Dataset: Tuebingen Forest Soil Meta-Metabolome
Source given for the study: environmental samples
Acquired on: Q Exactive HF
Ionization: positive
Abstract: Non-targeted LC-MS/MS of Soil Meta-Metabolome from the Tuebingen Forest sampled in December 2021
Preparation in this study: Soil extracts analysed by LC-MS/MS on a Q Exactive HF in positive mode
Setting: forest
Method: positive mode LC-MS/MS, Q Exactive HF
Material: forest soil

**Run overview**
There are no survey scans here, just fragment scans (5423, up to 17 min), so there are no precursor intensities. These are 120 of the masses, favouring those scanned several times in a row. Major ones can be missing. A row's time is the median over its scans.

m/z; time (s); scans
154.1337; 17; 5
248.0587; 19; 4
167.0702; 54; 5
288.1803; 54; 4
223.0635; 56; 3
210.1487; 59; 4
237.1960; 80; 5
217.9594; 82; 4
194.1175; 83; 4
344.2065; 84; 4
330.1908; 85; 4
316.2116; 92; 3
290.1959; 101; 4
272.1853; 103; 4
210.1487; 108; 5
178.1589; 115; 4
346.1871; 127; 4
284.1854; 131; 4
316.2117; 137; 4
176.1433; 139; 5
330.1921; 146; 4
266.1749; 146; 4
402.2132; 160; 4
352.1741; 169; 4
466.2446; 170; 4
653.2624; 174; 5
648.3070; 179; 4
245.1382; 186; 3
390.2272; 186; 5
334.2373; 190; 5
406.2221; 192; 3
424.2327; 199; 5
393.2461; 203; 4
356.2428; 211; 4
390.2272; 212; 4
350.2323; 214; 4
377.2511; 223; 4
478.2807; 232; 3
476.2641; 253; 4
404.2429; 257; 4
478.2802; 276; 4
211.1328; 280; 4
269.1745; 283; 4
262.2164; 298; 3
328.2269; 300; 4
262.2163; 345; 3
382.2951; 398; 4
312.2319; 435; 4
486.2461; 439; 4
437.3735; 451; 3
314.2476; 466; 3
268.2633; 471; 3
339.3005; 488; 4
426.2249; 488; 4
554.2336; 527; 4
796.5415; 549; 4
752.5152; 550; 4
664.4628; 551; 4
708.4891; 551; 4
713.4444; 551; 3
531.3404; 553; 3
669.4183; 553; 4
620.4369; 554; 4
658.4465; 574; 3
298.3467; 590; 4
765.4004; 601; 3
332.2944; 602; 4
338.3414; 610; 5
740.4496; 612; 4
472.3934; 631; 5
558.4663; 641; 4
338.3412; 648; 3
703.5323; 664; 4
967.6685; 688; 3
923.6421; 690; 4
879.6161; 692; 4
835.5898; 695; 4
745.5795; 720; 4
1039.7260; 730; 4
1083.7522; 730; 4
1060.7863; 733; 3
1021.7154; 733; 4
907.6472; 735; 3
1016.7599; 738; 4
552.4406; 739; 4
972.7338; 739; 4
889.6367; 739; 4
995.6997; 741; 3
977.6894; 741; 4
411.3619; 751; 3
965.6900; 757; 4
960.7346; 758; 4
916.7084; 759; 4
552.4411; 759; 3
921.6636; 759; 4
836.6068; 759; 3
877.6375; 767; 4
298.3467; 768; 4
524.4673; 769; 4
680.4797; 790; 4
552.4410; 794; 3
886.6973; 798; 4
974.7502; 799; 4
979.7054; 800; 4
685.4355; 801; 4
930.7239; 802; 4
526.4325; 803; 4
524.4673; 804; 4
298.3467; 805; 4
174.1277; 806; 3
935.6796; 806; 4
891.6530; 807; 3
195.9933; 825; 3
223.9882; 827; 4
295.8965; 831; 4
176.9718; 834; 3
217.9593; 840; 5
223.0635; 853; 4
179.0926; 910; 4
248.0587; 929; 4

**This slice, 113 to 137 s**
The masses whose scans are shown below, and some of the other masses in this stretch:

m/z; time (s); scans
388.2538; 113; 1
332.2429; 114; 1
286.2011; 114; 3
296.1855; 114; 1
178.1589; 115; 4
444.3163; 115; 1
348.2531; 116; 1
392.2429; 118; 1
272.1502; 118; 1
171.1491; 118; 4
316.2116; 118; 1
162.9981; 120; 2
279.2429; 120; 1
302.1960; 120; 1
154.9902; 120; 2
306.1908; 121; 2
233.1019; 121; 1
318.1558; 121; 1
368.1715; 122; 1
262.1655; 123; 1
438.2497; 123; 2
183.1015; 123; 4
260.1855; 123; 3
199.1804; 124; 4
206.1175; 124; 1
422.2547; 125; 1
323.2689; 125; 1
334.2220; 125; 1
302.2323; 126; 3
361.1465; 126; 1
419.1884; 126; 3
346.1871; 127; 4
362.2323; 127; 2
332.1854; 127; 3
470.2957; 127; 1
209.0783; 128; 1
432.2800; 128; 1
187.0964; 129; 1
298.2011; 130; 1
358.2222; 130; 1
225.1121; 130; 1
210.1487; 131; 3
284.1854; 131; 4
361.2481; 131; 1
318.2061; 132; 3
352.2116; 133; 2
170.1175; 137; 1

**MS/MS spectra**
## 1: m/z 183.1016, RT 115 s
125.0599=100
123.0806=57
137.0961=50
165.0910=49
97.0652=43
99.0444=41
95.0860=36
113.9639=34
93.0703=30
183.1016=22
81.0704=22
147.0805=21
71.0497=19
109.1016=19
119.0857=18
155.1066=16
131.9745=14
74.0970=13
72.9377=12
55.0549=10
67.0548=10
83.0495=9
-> The ion is C10H15O3+.
Peak assignments:
- 55.0549 = C4H7+
- 67.0548 = C5H7+
- 71.0497 = C4H7O+
- 81.0704 = C6H9+
- 83.0495 = C5H7O+
- 93.0703 = C7H9+ (C3H6O3 lost)
- 95.0860 = C7H11+ (C3H4O3 lost)
- 97.0652 = C6H9O+ (C4H6O2 lost)
- 99.0444 = C5H7O2+ (C5H8O lost)
- 109.1016 = C8H13+ (C2H2O3 lost)
- 119.0857 = C9H11+ (CH2O2 + H2O lost)
- 123.0806 = C8H11O+ (C2H4O2 lost)
- 125.0599 = C7H9O2+ (C3H6O lost)
- 137.0961 = C9H13O+ (CH2O2 lost)
- 147.0805 = C10H11O+ (2 H2O lost)
- 155.1066 = C9H15O2+ (CO lost)
- 165.0910 = C10H13O2+ (H2O lost)
- 183.1016 = C10H15O3+ precursor

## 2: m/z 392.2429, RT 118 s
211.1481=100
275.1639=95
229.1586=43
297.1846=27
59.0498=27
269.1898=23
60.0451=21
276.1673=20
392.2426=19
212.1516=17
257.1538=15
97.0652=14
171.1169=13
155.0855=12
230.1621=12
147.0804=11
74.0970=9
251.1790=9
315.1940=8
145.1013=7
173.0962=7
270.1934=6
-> Tentative composition C22H34NO5+. Another ion of the same compound would help confirm this.
Peak assignments:
- 59.0498 = C3H7O+
- 60.0451 = C2H6NO+
- 74.0970 = C4H12N+
- 97.0652 = C6H9O+
- 147.0804 = C10H11O+
- 155.0855 = C12H11+
- 173.0962 = C12H13O+
- 211.1481 = C16H19+
- 229.1586 = C16H21O+
- 251.1790 = C19H23+
- 257.1538 = C17H21O2+
- 269.1898 = C19H25O+
- 275.1639 = C17H23O3+
- 297.1846 = C20H25O2+
- 392.2426 = C22H34NO5+ precursor

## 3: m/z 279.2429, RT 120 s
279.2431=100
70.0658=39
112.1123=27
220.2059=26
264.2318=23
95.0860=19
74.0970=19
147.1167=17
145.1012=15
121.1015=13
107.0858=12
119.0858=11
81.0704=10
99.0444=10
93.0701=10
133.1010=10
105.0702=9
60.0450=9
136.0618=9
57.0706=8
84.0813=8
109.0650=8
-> Low-mass fragments fit 119.0858 C9H11+, 112.1123 C7H14N+, 109.0650 C7H9O+, 107.0858 C8H11+, 105.0702 C8H9+, 95.0860 C7H11+, 93.0701 C7H9+, 84.0813 C5H10N+, 81.0704 C6H9+, 74.0970 C4H12N+.

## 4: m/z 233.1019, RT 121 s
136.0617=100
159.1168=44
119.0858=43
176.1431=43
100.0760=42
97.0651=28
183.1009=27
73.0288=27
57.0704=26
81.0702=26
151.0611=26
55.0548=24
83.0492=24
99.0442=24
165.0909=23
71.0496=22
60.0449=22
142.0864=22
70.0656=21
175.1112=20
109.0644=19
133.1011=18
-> Precursor loses C6H10O5 to 71.0496, C6H8O6 to 57.0704. Low-mass fragments fit 142.0864 C7H12NO2+, 100.0760 C5H10NO+, 99.0442 C5H7O2+, 97.0651 C6H9O+, 83.0492 C5H7O+, 81.0702 C6H9+, 73.0288 C3H5O2+, 71.0496 C4H7O+, 70.0656 C4H8N+, 60.0449 C2H6NO+, 57.0704 C4H9+.

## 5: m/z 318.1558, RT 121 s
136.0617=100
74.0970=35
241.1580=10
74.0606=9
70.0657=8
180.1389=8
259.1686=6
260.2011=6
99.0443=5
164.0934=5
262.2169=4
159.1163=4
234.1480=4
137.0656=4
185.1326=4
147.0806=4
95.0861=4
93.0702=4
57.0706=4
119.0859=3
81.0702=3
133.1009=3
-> Tentative composition C15H20N5O3+.
Peak assignments:
- 70.0657 = C4H8N+
- 74.0606 = C3H8NO+
- 74.0970 = C4H12N+
- 99.0443 = C5H7O2+
- 164.0934 = C7H10N5+
- 180.1389 = C11H18NO+

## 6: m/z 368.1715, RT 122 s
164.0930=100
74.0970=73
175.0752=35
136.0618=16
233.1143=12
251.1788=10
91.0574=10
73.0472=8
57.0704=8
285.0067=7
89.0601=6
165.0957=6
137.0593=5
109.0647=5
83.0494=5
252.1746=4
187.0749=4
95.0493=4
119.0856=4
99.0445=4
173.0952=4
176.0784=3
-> Tentative formulas, best first: C19H22N5O3+, score 0.36. Low-mass fragments fit 164.0930 C7H10N5+, 109.0647 C7H9O+, 89.0601 C4H9O2+, 74.0970 C4H12N+, 57.0704 C4H9+.

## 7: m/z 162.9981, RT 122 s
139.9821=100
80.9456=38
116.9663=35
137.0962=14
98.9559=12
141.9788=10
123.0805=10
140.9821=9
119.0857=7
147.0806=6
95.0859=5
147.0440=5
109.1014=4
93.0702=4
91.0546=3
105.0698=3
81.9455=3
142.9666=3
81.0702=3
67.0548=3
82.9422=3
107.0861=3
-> Reads as inorganic or metal-containing ion. This scan alone may not settle the call.

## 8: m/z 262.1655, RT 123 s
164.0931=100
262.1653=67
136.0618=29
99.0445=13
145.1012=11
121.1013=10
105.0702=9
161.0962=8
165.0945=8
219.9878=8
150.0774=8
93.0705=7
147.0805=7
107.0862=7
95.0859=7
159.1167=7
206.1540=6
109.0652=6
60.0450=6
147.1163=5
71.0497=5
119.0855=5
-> Low-mass fragments fit 164.0931 C7H10N5+, 150.0774 C6H8N5+, 99.0445 C5H7O2+, 95.0859 C7H11+, 71.0497 C4H7O+.

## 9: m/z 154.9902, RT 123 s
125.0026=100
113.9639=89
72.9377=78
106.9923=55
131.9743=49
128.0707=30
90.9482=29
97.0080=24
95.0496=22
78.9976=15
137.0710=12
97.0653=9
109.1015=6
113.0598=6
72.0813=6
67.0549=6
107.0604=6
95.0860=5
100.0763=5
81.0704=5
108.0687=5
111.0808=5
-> Probably not a sample metabolite as such: iron adduct ion, FeC4H7N2O+.

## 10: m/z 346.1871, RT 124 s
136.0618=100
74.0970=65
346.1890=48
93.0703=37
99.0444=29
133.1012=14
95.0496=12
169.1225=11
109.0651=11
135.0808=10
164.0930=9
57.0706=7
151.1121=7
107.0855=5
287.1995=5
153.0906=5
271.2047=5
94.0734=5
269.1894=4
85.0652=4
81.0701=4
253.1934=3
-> Low-mass fragments fit 169.1225 C10H17O2+, 164.0930 C7H10N5+, 151.1121 C10H15O+, 135.0808 C9H11O+, 109.0651 C7H9O+, 107.0855 C8H11+, 99.0444 C5H7O2+, 95.0496 C6H7O+, 93.0703 C7H9+.

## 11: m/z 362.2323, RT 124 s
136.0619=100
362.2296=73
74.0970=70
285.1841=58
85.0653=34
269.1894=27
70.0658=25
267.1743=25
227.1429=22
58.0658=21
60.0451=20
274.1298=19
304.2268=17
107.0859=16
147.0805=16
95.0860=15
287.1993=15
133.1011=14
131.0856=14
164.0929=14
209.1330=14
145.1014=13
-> Low-mass fragments fit 164.0929 C7H10N5+, 107.0859 C8H11+, 95.0860 C7H11+, 85.0653 C5H9O+.

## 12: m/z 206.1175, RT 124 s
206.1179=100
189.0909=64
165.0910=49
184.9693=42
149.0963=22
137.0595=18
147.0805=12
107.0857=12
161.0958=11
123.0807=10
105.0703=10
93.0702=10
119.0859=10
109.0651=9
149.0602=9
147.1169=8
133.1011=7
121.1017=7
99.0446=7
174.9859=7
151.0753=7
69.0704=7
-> The ion is C12H16NO2+.
Peak assignments:
- 69.0704 = C5H9+
- 93.0702 = C7H9+
- 99.0446 = C5H7O2+
- 105.0703 = C8H9+
- 107.0857 = C8H11+ (C4H5NO2 lost)
- 109.0651 = C7H9O+ (C5H7NO lost)
- 119.0859 = C9H11+ (C3H5NO2 lost)
- 123.0807 = C8H11O+ (C4H5NO lost)
- 137.0595 = C8H9O2+ (C4H7N lost)
- 147.0805 = C10H11O+ (C2H5NO lost)
- 149.0602 = C9H9O2+ (C3H7N lost)
- 149.0963 = C10H13O+ (C2H3NO lost)
- 151.0753 = C9H11O2+ (C3H5N lost)
- 161.0958 = C11H13O+ (CH3NO lost)
- 165.0910 = C10H13O2+ (C2H3N lost)
- 189.0909 = C12H13O2+ (NH3 lost)
- 206.1179 = C12H16NO2+ precursor

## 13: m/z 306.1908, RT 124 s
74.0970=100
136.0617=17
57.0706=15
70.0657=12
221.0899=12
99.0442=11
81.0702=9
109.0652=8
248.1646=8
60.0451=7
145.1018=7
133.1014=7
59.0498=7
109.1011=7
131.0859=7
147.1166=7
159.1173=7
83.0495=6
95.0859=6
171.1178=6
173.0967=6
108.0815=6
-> Tentative composition C14H28NO6+. This scan alone may not settle the call.
Peak assignments:
- 57.0706 = C4H9+
- 59.0498 = C3H7O+
- 81.0702 = C6H9+
- 83.0495 = C5H7O+
- 95.0859 = C7H11+
- 99.0442 = C5H7O2+
- 109.0652 = C7H9O+
- 109.1011 = C8H13+
- 173.0967 = C12H13O+

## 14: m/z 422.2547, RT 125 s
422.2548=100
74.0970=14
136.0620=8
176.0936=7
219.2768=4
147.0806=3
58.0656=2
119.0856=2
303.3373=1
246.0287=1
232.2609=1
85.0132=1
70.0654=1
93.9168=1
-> Low-mass fragments fit 119.0856 C9H11+, 74.0970 C4H12N+, 70.0654 C4H8N+, 58.0656 C3H8N+.

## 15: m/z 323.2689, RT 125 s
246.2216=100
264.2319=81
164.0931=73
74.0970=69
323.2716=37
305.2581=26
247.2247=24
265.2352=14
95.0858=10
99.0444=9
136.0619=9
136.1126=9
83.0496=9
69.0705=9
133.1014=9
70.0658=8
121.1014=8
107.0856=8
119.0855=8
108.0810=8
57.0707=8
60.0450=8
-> The ion is C19H35N2O2+.
Peak assignments:
- 57.0707 = C4H9+
- 60.0450 = C2H6NO+
- 69.0705 = C5H9+
- 70.0658 = C4H8N+
- 74.0970 = C4H12N+
- 83.0496 = C5H7O+
- 95.0858 = C7H11+
- 99.0444 = C5H7O2+
- 107.0856 = C8H11+
- 108.0810 = C7H10N+
- 119.0855 = C9H11+
- 136.1126 = C9H14N+
- 246.2216 = C17H28N+ (C2H7NO2 lost)
- 264.2319 = C17H30NO+ (C2H5NO lost)
- 305.2581 = C19H33N2O+ (H2O lost)
- 323.2716 = C19H35N2O2+ precursor

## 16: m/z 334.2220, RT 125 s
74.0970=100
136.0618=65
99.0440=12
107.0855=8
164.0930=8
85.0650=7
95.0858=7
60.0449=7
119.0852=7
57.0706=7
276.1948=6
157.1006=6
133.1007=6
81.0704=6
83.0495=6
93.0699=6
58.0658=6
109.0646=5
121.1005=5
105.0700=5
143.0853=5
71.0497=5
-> Tentative composition C16H32NO6+. This scan alone may not settle the call.
Peak assignments:
- 57.0706 = C4H9+
- 58.0658 = C3H8N+
- 60.0449 = C2H6NO+
- 71.0497 = C4H7O+
- 74.0970 = C4H12N+
- 81.0704 = C6H9+
- 83.0495 = C5H7O+
- 85.0650 = C5H9O+
- 93.0699 = C7H9+
- 95.0858 = C7H11+
- 99.0440 = C5H7O2+
- 105.0700 = C8H9+
- 107.0855 = C8H11+
- 109.0646 = C7H9O+
- 119.0852 = C9H11+
- 143.0853 = C11H11+

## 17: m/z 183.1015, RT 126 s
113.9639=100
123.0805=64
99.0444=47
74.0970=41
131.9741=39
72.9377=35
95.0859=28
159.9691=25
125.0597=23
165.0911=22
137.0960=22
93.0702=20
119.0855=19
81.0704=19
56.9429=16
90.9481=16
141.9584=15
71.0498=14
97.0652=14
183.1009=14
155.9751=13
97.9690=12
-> C10H15O3+; most likely C10H14O3 as [M+H]+. No structure assigned.

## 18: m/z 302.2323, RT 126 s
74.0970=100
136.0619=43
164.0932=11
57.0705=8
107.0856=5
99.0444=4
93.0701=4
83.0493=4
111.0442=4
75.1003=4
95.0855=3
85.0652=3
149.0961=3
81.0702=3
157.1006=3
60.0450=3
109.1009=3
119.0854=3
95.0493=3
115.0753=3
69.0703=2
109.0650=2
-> Tentative composition C16H32NO4+.
Peak assignments:
- 57.0705 = C4H9+
- 99.0444 = C5H7O2+
- 107.0856 = C8H11+

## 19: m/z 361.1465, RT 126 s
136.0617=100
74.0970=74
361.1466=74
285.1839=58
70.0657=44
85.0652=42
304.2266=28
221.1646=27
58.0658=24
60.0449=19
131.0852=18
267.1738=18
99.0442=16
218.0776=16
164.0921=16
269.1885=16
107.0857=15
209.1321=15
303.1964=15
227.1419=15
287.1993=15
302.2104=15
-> Low-mass fragments fit 164.0921 C6H14NO4+, 107.0857 C8H11+, 99.0442 C5H7O2+, 85.0652 C5H9O+, 60.0449 C2H6NO+.

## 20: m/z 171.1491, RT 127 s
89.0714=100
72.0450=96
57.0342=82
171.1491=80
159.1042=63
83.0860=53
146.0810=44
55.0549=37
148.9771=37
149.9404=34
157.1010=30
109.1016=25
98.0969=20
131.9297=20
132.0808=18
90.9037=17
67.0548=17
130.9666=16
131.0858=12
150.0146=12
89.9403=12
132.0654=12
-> The ion is C9H19N2O+.
Peak assignments:
- 55.0549 = C4H7+
- 57.0342 = C3H5O+
- 67.0548 = C5H7+
- 72.0450 = C3H6NO+ (C6H13N lost)
- 83.0860 = C6H11+ (C3H8N2O lost)
- 89.0714 = C3H9N2O+ (C6H10 lost)
- 98.0969 = C6H12N+ (C3H7NO lost)
- 109.1016 = C8H13+ (CH6N2O lost)
- 171.1491 = C9H19N2O+ precursor

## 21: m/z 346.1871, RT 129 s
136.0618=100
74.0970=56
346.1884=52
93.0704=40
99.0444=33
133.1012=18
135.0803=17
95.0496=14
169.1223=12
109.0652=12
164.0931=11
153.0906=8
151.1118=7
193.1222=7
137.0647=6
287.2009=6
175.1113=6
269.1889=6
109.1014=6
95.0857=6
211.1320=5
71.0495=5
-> Low-mass fragments fit 169.1223 C10H17O2+, 164.0931 C7H10N5+, 151.1118 C10H15O+, 135.0803 C9H11O+, 109.1014 C8H13+, 109.0652 C7H9O+, 99.0444 C5H7O2+, 95.0857 C7H11+, 95.0496 C6H7O+, 93.0704 C7H9+, 71.0495 C4H7O+.

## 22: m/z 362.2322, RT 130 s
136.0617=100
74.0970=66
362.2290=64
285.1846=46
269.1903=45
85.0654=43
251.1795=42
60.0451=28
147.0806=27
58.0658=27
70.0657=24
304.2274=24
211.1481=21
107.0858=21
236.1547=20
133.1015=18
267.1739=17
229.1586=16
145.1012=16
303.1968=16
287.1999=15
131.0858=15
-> Precursor loses C2H5NO2 to 287.1999. Low-mass fragments fit 107.0858 C8H11+, 85.0654 C5H9O+, 74.0970 C4H12N+, 70.0657 C4H8N+.

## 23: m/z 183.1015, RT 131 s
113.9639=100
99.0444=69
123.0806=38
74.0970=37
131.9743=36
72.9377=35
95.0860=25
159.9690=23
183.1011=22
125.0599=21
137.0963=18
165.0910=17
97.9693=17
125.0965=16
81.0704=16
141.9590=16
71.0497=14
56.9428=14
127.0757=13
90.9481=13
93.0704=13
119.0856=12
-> C10H15O3+; most likely C10H14O3 as [M+H]+. No structure assigned.
Peak assignments:
- 71.0497 = C4H7O+
- 81.0704 = C6H9+
- 93.0704 = C7H9+ (C3H6O3 lost)
- 95.0860 = C7H11+ (C3H4O3 lost)
- 99.0444 = C5H7O2+ (C5H8O lost)
- 119.0856 = C9H11+ (CH2O2 + H2O lost)
- 123.0806 = C8H11O+ (C2H4O2 lost)
- 125.0599 = C7H9O2+ (C3H6O lost)
- 125.0965 = C8H13O+ (C2H2O2 lost)
- 127.0757 = C7H11O2+ (C3H4O lost)
- 137.0963 = C9H13O+ (CH2O2 lost)
- 165.0910 = C10H13O2+ (H2O lost)
- 183.1011 = C10H15O3+ precursor

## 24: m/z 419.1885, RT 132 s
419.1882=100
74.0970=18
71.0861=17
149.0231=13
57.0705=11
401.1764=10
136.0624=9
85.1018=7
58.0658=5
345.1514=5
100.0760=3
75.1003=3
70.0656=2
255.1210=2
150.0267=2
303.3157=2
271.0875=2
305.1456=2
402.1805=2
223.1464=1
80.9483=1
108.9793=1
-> Low-mass fragments fit 149.0231 C8H5O3+, 100.0760 C5H10NO+, 74.0970 C4H12N+, 70.0656 C4H8N+.

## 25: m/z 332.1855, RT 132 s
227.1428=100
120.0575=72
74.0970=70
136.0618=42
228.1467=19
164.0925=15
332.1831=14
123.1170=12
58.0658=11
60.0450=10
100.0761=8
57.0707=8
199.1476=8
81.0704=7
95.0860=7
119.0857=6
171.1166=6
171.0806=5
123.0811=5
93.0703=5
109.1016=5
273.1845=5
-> Tentative composition C19H26NO4+.
Peak assignments:
- 57.0707 = C4H9+
- 81.0704 = C6H9+
- 93.0703 = C7H9+
- 95.0860 = C7H11+
- 109.1016 = C8H13+
- 119.0857 = C9H11+
- 120.0575 = C8H8O+•
- 123.0811 = C8H11O+
- 164.0925 = C6H14NO4+
- 171.0806 = C12H11O+
- 199.1476 = C15H19+
- 227.1428 = C16H19O+
- 273.1845 = C18H25O2+ (CHNO2 lost)
- 332.1831 = C19H26NO4+ precursor

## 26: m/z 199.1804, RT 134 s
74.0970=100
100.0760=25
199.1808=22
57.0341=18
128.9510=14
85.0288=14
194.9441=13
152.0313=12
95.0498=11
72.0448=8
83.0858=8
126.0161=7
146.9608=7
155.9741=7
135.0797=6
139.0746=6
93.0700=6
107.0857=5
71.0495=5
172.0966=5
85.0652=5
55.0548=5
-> C11H23N2O+; most likely C11H22N2O as [M+H]+. No structure assigned.
Chance of each structure for C11H22N2O [M+H]+:
- 3-cyclohexyl-1,1-diethylurea, CCN(CC)C(=O)NC1CCCCC1, p=0.45
- none of these, p=0.55
Peak assignments:
- 55.0548 = C4H7+
- 57.0341 = C3H5O+
- 71.0495 = C4H7O+
- 72.0448 = C3H6NO+
- 74.0970 = C4H12N+
- 83.0858 = C6H11+
- 85.0652 = C5H9O+
- 93.0700 = C7H9+
- 95.0498 = C6H7O+
- 100.0760 = C5H10NO+ (C6H13N lost)
- 107.0857 = C8H11+
- 199.1808 = C11H23N2O+ precursor

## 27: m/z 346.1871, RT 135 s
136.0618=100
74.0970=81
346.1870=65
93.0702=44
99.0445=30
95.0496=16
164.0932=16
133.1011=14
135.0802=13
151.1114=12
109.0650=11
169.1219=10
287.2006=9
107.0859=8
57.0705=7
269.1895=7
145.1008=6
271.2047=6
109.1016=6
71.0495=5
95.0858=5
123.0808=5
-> Tentative formulas, best first: C17H24N5O3+, score 0.53. Top candidate: [M+H]+ of C17H23N5O3. Under C17H24N5O3+: assigned product ions: 169.1219 C10H17O2+, 164.0932 C7H10N5+, 151.1114 C10H15O+, 135.0802 C9H11O+, 123.0808 C8H11O+, 109.1016 C8H13+, 109.0650 C7H9O+, 107.0859 C8H11+, 99.0445 C5H7O2+, 95.0858 C7H11+, 95.0496 C6H7O+, 93.0702 C7H9+, 74.0970 C4H12N+, 71.0495 C4H7O+, 57.0705 C4H9+.

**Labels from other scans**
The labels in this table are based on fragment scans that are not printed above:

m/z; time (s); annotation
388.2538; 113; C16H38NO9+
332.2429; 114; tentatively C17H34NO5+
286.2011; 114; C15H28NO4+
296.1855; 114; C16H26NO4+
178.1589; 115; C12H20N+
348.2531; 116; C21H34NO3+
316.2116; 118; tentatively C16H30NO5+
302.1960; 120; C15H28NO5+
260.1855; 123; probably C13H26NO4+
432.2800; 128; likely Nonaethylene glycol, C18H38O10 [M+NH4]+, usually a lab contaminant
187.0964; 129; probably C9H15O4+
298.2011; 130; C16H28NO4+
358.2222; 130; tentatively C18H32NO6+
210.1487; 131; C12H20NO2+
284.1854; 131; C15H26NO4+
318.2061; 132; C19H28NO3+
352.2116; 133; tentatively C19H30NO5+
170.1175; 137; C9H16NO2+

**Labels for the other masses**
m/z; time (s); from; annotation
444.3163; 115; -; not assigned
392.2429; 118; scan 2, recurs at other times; tentatively C22H34NO5+ (perhaps background, or a peak's tail)
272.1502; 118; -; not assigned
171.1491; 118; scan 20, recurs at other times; C9H19N2O+ (perhaps background, or a peak's tail)
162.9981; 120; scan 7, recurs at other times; probably an inorganic or metal-containing ion (perhaps background, or a peak's tail)
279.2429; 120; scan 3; not assigned
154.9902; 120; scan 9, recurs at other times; probably an iron adduct ion (perhaps background, or a peak's tail)
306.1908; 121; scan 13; tentatively C14H28NO6+
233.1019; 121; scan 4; not assigned
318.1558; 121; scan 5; tentatively C15H20N5O3+
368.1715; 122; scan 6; not assigned
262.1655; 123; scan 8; not assigned
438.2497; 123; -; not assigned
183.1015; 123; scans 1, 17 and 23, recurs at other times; probably C10H14O3 [M+H]+ (perhaps background, or a peak's tail)
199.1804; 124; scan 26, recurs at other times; probably C11H22N2O [M+H]+ (perhaps background, or a peak's tail)
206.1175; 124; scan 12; C12H16NO2+
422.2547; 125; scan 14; not assigned
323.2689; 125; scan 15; C19H35N2O2+
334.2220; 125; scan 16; tentatively C16H32NO6+
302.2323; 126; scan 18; tentatively C16H32NO4+
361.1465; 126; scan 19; not assigned
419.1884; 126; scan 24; not assigned
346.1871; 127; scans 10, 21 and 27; not assigned
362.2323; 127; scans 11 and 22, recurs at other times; not assigned (perhaps background, or a peak's tail)
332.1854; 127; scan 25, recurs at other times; tentatively C19H26NO4+ (perhaps background, or a peak's tail)
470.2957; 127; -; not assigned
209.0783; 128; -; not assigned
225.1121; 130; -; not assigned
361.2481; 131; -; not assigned